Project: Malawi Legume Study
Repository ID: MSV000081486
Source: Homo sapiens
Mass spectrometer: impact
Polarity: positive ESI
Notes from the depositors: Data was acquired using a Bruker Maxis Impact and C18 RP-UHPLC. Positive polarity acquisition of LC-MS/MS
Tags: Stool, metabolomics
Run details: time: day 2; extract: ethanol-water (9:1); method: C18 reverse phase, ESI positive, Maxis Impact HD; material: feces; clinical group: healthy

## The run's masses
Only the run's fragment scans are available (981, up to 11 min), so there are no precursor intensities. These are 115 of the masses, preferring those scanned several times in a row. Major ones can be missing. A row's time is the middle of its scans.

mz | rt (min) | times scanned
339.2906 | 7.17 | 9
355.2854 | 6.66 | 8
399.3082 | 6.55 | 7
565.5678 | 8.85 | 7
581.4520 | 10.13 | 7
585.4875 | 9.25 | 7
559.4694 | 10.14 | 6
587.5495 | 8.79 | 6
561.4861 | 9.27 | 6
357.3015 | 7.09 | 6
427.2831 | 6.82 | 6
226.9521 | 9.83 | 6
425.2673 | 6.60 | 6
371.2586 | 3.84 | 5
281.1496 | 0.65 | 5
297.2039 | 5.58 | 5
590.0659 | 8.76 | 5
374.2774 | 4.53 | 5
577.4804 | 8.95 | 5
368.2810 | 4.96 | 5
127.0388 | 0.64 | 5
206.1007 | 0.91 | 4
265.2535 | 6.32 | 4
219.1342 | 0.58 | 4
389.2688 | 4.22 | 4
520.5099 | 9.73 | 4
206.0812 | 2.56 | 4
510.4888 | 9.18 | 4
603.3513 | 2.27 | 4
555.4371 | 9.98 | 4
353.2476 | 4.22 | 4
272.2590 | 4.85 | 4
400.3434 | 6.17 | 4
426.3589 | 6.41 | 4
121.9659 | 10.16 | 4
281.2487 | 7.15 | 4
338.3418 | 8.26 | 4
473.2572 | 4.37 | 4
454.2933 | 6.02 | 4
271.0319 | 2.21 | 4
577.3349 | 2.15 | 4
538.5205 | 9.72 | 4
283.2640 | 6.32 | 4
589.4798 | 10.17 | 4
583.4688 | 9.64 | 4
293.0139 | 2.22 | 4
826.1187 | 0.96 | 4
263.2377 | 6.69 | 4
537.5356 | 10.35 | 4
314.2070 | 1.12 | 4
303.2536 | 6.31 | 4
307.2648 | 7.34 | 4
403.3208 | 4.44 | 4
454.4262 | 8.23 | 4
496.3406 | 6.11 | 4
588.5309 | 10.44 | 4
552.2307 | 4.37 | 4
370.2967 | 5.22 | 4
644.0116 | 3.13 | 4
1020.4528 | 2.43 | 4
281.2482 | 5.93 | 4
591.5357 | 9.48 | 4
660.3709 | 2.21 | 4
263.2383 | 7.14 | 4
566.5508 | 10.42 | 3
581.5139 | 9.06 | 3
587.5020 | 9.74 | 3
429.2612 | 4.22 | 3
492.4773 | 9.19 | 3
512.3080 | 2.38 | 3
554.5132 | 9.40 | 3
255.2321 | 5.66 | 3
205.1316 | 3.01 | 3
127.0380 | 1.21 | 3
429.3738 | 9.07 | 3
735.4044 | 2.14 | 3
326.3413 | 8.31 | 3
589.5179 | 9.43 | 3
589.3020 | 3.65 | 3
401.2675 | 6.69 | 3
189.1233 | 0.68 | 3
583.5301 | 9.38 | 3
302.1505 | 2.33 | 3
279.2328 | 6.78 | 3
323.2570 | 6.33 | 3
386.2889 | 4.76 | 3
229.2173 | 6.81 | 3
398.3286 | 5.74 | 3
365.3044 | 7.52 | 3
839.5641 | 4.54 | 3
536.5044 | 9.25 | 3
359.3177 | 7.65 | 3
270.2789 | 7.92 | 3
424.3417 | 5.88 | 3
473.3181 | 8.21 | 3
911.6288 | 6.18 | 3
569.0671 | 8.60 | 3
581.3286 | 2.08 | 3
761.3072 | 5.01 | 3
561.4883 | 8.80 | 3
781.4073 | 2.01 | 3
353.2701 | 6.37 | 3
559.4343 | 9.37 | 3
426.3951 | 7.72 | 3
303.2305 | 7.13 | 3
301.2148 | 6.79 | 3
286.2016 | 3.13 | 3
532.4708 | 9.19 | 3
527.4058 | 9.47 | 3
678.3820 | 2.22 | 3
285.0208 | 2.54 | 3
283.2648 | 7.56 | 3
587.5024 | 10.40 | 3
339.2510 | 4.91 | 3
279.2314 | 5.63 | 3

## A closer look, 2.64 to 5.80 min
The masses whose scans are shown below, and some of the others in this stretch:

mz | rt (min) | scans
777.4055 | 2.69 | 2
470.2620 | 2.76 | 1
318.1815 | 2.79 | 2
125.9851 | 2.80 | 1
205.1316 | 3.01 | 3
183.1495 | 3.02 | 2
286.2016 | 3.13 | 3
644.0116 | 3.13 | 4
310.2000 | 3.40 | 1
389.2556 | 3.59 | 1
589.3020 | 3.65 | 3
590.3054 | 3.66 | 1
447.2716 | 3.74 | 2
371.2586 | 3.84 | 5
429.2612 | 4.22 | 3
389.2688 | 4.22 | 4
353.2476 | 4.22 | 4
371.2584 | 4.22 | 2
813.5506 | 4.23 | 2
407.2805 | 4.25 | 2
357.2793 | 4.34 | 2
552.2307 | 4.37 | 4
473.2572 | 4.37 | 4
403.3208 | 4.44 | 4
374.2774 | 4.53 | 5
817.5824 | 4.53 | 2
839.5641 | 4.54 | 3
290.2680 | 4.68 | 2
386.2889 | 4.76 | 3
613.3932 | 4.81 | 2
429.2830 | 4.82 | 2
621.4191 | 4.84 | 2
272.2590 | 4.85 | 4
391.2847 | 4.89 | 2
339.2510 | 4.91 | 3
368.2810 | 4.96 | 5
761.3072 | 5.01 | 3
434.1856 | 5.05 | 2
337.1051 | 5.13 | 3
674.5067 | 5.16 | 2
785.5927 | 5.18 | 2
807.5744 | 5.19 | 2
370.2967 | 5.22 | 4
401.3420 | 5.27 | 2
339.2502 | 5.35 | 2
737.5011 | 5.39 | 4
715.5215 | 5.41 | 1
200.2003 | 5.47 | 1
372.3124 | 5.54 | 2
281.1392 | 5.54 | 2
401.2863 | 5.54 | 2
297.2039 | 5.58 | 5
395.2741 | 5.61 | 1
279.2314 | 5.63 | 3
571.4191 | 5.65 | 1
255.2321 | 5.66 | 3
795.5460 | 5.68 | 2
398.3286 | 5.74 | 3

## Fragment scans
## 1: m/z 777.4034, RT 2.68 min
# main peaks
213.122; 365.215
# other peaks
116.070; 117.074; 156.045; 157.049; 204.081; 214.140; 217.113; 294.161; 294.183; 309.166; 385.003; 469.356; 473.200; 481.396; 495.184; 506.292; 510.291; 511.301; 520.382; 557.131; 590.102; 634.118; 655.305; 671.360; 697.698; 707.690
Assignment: Tentative composition C39H62NaO14+. This ion alone may not settle the call. Some main peaks are unassigned, so the spectrum may be mixed.

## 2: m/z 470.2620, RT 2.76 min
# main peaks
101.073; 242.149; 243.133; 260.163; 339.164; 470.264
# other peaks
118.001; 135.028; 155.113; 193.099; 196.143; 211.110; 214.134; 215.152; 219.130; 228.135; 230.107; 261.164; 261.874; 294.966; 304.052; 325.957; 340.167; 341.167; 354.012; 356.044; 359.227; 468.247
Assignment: Ion C26H36N3O5+, likely [M+H]+ of C26H35N3O5; structure open. A better scan would help confirm this.
Annotated peaks:
- 470.264 = C26H36N3O5+ (precursor)
- 243.133 = C11H19N2O4+
- 242.149 = C11H20N3O3+
- 228.135 = C10H18N3O3+
- 214.134 = C13H16N3+
- 211.110 = C10H15N2O3+
- 196.143 = C10H18N3O+
- 193.099 = C10H13N2O2+
Candidates for C26H35N3O5 [M+H]+, with the chance of each:
- COc1cc(C=CC(=O)NCCCCNCCCNC(=O)CCc2ccc(O)cc2)ccc1O (in silico) (0.11)
- COc1cc(C=CC(=O)NCCCNCCCCNC(=O)CCc2ccc(O)cc2)ccc1O (in silico) (0.06)
- none of these (0.83)

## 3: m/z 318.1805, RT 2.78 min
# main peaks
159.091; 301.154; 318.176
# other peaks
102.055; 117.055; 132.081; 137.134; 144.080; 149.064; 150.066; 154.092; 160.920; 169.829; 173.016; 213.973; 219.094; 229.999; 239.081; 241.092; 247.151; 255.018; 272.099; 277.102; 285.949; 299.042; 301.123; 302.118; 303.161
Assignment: Ion C17H24N3O3+, likely [M+H]+ of C17H23N3O3; structure open. Class: Carboxylic acids and derivatives.
Annotated peaks:
- 301.154 = C17H21N2O3+
- 159.091 = C10H11N2+
- 150.066 = C7H8N3O+
- 144.080 = C10H10N+
- 132.081 = C9H10N+
- 117.055 = C5H9O3+
- 102.055 = C4H8NO2+
Candidates for C17H23N3O3 [M+H]+, with the chance of each:
- tryptophylisoleucine, CCC(C)C(NC(=O)C(N)Cc1c[nH]c2ccccc12)C(=O)O (0.23)
- CC(C)CC(NC(=O)C(N)Cc1c[nH]c2ccccc12)C(=O)O (0.17)
- none of these (0.60)

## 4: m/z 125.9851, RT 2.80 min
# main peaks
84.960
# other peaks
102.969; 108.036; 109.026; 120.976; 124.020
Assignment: Probably not a sample metabolite as such: calcium adduct ion, CaC3H4NO2+.

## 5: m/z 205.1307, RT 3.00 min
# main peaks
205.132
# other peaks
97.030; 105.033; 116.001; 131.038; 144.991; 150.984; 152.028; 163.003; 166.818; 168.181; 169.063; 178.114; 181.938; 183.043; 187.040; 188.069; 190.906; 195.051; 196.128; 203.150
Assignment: Composition C10H18N2NaO+; not identified further. A better scan would help confirm this.

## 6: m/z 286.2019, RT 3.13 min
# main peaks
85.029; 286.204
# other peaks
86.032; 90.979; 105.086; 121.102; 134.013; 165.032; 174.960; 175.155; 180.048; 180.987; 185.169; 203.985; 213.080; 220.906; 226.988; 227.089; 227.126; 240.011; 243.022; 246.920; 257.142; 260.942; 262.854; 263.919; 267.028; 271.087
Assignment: Tentative composition C15H28NO4+. Class: Fatty Acyls.
Annotated peaks:
- 286.204 = C15H28NO4+ (precursor)
- 121.102 = C9H13+
- 85.029 = C4H5O2+

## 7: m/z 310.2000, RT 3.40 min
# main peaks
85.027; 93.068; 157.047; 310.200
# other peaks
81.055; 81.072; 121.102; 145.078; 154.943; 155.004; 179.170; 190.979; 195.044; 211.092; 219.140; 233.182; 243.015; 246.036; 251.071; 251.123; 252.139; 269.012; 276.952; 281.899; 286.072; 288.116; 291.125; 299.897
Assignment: Composition C17H28NO4+; not identified further. A better scan would help confirm this.

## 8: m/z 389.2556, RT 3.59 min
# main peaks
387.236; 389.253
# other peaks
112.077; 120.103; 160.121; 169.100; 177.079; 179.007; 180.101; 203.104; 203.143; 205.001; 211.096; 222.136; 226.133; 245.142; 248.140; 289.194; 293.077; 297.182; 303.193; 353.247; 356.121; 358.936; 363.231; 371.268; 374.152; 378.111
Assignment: By mass alone: 120.103 C5H14NO2+, 112.077 C6H10NO+.

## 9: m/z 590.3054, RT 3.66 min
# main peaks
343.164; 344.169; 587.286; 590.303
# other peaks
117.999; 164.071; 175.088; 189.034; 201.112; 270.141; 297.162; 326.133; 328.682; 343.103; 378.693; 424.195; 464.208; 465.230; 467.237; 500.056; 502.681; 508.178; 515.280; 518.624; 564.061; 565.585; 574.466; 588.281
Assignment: Ion C33H41N4O6+, likely [M+H]+ of C33H40N4O6; structure open. The selected precursor is its M+1 isotope peak.

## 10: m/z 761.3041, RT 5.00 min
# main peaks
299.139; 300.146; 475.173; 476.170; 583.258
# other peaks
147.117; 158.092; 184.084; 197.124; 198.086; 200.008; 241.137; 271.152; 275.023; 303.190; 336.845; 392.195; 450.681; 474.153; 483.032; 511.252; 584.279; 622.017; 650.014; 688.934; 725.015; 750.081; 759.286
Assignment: Tentative composition C39H45N4O12+. Class: Tetrapyrroles and derivatives.
Annotated peaks:
- 483.032 = C21H11N2O12+
- 303.190 = C14H27N2O5+
- 299.139 = C17H19N2O3+
- 271.152 = C9H23N2O7+
- 198.086 = C8H12N3O3+
- 197.124 = C5H17N4O4+
- 158.092 = C6H12N3O2+
- 147.117 = C11H15+
Candidates for C39H44N4O12 [M+H]+, with the chance of each:
- Bilirubin glucuronide, C=CC1=C(C)C(=Cc2[nH]c(Cc3[nH]c(C=C4NC(=O)C(C)=C4C=C)c(C)c3CCC(=O)O)c(CCC(=O)OC3OC(C(=O)O)C(O)C(O)C3O)c2C)NC1=O (0.23)
- mono(glucosyluronic acid)bilirubin, C=CC1=C(C)C(=Cc2[nH]c(Cc3[nH]c(C=C4NC(=O)C(C)=C4C=C)c(C)c3CCC(=O)OC3OC(C(=O)O)C(O)C(O)C3O)c(CCC(=O)O)c2C)NC1=O (0.10)
- C=CC1=C(C)C(=CC2=NC(Cc3[nH]c(C=C4NC(=O)C(C)=C4C=C)c(C)c3CCC(=O)OC3OC(C(=O)O)C(O)C(O)C3O)C(CCC(=O)O)=C2C)NC1=O (0.05)
- C=CC1=C(C)C(=Cc2[nH]c(Cc3[nH]c(C=C4NC(=O)C(C)=C4C=C)c(C)c3CCC(=O)O)c(CCC(=O)OC3C(O)OC(C(=O)O)C(O)C3O)c2C)NC1=O (0.05)
- none of these (0.57)

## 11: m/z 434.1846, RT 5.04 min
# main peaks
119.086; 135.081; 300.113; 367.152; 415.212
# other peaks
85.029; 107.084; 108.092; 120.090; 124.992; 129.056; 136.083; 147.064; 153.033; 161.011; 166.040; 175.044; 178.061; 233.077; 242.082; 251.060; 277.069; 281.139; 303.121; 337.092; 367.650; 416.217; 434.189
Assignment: By mass alone: 119.086 C9H11+. Ranked ion formulas (unconfirmed): C21H29N3O5P+ 0.15.

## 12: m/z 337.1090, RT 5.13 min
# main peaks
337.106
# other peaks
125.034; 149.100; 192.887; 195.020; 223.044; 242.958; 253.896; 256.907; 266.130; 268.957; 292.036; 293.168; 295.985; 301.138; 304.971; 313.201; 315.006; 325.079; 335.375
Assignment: Composition C20H17O5+; not identified further. A better scan would help confirm this.

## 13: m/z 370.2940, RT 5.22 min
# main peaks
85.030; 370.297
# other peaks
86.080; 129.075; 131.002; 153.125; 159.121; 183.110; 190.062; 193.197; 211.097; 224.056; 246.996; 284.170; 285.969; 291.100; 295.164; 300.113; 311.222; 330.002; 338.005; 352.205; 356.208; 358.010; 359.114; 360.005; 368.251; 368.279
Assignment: Composition C21H40NO4+; not identified further. A better scan would help confirm this.

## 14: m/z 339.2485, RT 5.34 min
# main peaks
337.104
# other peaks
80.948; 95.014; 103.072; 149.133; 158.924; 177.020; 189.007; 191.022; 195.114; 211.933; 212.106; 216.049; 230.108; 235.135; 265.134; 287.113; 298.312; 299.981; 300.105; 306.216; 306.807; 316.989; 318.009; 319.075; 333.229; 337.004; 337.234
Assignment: Tentative composition C18H36NaO4+. A better scan would help confirm this. Some main peaks are unassigned, so the spectrum may be mixed.

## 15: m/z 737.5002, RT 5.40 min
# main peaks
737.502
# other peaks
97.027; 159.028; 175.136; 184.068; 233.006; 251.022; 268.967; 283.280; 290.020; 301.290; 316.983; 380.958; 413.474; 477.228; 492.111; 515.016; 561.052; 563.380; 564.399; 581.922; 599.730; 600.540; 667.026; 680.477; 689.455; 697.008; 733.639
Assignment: Tentative composition C36H74NaO13+. This ion alone may not settle the call.

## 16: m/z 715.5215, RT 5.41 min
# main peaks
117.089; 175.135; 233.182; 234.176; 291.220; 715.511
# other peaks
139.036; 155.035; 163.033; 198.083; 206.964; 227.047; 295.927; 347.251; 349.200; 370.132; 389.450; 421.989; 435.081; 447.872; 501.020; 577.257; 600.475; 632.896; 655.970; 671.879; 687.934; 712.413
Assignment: Tentative composition C36H75O13+. A better scan would help confirm this. Some main peaks are unassigned, so the spectrum may be mixed.

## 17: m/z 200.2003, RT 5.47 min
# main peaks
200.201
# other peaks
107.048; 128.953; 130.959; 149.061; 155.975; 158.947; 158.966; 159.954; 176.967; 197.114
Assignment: Tentative composition C12H26NO+. A better scan would help confirm this.

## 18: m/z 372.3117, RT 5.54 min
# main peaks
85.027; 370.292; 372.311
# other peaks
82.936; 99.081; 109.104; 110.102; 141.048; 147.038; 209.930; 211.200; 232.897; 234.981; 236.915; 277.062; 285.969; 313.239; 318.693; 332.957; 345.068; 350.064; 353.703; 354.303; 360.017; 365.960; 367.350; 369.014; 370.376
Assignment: Composition C21H42NO4+; not identified further.

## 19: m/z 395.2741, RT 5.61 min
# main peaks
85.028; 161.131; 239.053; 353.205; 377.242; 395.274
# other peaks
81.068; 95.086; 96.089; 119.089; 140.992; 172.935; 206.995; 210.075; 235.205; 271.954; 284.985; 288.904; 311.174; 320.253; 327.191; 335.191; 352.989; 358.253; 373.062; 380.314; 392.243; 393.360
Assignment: Tentative composition C21H40NaO5+. This ion alone may not settle the call. Some main peaks are unassigned, so the spectrum may be mixed.

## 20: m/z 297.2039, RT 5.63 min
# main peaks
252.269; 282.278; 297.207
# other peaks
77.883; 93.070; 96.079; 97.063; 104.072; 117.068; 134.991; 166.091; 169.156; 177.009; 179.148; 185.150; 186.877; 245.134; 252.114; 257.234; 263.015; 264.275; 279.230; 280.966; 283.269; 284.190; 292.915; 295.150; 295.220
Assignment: By mass alone: 104.072 C4H10NO2+, 93.070 C7H9+.

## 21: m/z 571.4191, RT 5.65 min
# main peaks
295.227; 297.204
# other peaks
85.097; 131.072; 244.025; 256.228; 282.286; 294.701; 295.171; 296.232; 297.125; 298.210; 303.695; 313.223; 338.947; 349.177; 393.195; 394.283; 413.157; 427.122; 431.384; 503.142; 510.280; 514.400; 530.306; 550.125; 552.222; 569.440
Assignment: Composition C30H60NaO8+; not identified further. A better scan would help confirm this.
Annotated peaks:
- 297.204 = C15H30NaO4+

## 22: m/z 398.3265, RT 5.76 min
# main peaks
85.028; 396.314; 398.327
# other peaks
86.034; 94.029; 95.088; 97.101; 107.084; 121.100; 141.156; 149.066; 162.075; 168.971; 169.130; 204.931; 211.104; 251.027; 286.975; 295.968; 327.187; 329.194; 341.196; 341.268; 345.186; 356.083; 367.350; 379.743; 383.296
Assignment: Tentative composition C23H44NO4+.

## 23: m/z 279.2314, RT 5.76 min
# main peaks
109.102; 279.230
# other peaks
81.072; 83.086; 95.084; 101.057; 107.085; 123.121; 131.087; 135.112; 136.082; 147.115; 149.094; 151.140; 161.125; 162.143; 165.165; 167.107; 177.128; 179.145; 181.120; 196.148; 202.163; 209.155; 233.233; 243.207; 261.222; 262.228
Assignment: Composition C18H31O2+; not identified further.

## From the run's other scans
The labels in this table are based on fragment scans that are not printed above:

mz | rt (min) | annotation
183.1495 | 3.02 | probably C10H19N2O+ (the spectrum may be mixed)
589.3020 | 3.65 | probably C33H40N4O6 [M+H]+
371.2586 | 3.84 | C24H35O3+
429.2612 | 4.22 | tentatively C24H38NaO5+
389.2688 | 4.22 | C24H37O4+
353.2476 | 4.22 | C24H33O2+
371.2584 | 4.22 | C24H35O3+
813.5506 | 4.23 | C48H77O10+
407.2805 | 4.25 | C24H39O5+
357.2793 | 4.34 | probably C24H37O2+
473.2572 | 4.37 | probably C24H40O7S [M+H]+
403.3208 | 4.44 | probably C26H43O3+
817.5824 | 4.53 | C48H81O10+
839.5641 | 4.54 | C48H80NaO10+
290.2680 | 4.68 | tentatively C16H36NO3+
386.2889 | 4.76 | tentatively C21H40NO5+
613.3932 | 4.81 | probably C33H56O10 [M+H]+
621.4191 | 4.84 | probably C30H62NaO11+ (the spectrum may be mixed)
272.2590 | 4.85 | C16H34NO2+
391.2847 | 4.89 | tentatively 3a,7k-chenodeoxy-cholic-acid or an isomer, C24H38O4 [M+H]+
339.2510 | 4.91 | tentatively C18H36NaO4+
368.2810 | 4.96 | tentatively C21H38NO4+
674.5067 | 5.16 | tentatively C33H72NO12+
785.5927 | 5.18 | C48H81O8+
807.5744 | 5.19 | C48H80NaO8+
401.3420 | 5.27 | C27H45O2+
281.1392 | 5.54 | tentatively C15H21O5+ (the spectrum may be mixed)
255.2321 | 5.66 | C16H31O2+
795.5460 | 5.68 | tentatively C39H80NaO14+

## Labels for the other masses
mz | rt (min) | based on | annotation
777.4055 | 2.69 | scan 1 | tentatively C39H62NaO14+ (the spectrum may be mixed)
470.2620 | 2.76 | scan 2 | probably C26H35N3O5 [M+H]+
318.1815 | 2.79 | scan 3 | probably C17H23N3O3 [M+H]+
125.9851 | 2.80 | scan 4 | probably a calcium adduct ion
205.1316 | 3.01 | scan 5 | probably C10H18N2NaO+
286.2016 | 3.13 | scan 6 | tentatively C15H28NO4+
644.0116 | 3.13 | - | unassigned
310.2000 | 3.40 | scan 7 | probably C17H28NO4+
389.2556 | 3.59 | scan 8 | unassigned
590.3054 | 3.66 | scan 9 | perhaps an isotope peak of C33H41N4O6+
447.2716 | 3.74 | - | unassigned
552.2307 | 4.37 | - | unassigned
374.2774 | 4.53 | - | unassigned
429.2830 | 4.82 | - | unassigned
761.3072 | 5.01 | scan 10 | tentatively C39H45N4O12+
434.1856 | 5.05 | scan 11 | unassigned
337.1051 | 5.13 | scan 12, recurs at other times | probably C20H17O5+ (perhaps background, or a peak's tail)
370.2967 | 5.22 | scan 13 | probably C21H40NO4+
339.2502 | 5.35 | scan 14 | tentatively C18H36NaO4+ (the spectrum may be mixed)
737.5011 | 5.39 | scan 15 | tentatively C36H74NaO13+
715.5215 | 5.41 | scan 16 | tentatively C36H75O13+ (the spectrum may be mixed)
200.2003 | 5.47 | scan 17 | tentatively C12H26NO+
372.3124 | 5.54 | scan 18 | probably C21H42NO4+
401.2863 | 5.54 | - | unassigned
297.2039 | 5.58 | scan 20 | unassigned
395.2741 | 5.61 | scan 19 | tentatively C21H40NaO5+ (the spectrum may be mixed)
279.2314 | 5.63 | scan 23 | probably C18H31O2+
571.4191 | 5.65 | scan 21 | probably C30H60NaO8+
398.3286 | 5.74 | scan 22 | tentatively C23H44NO4+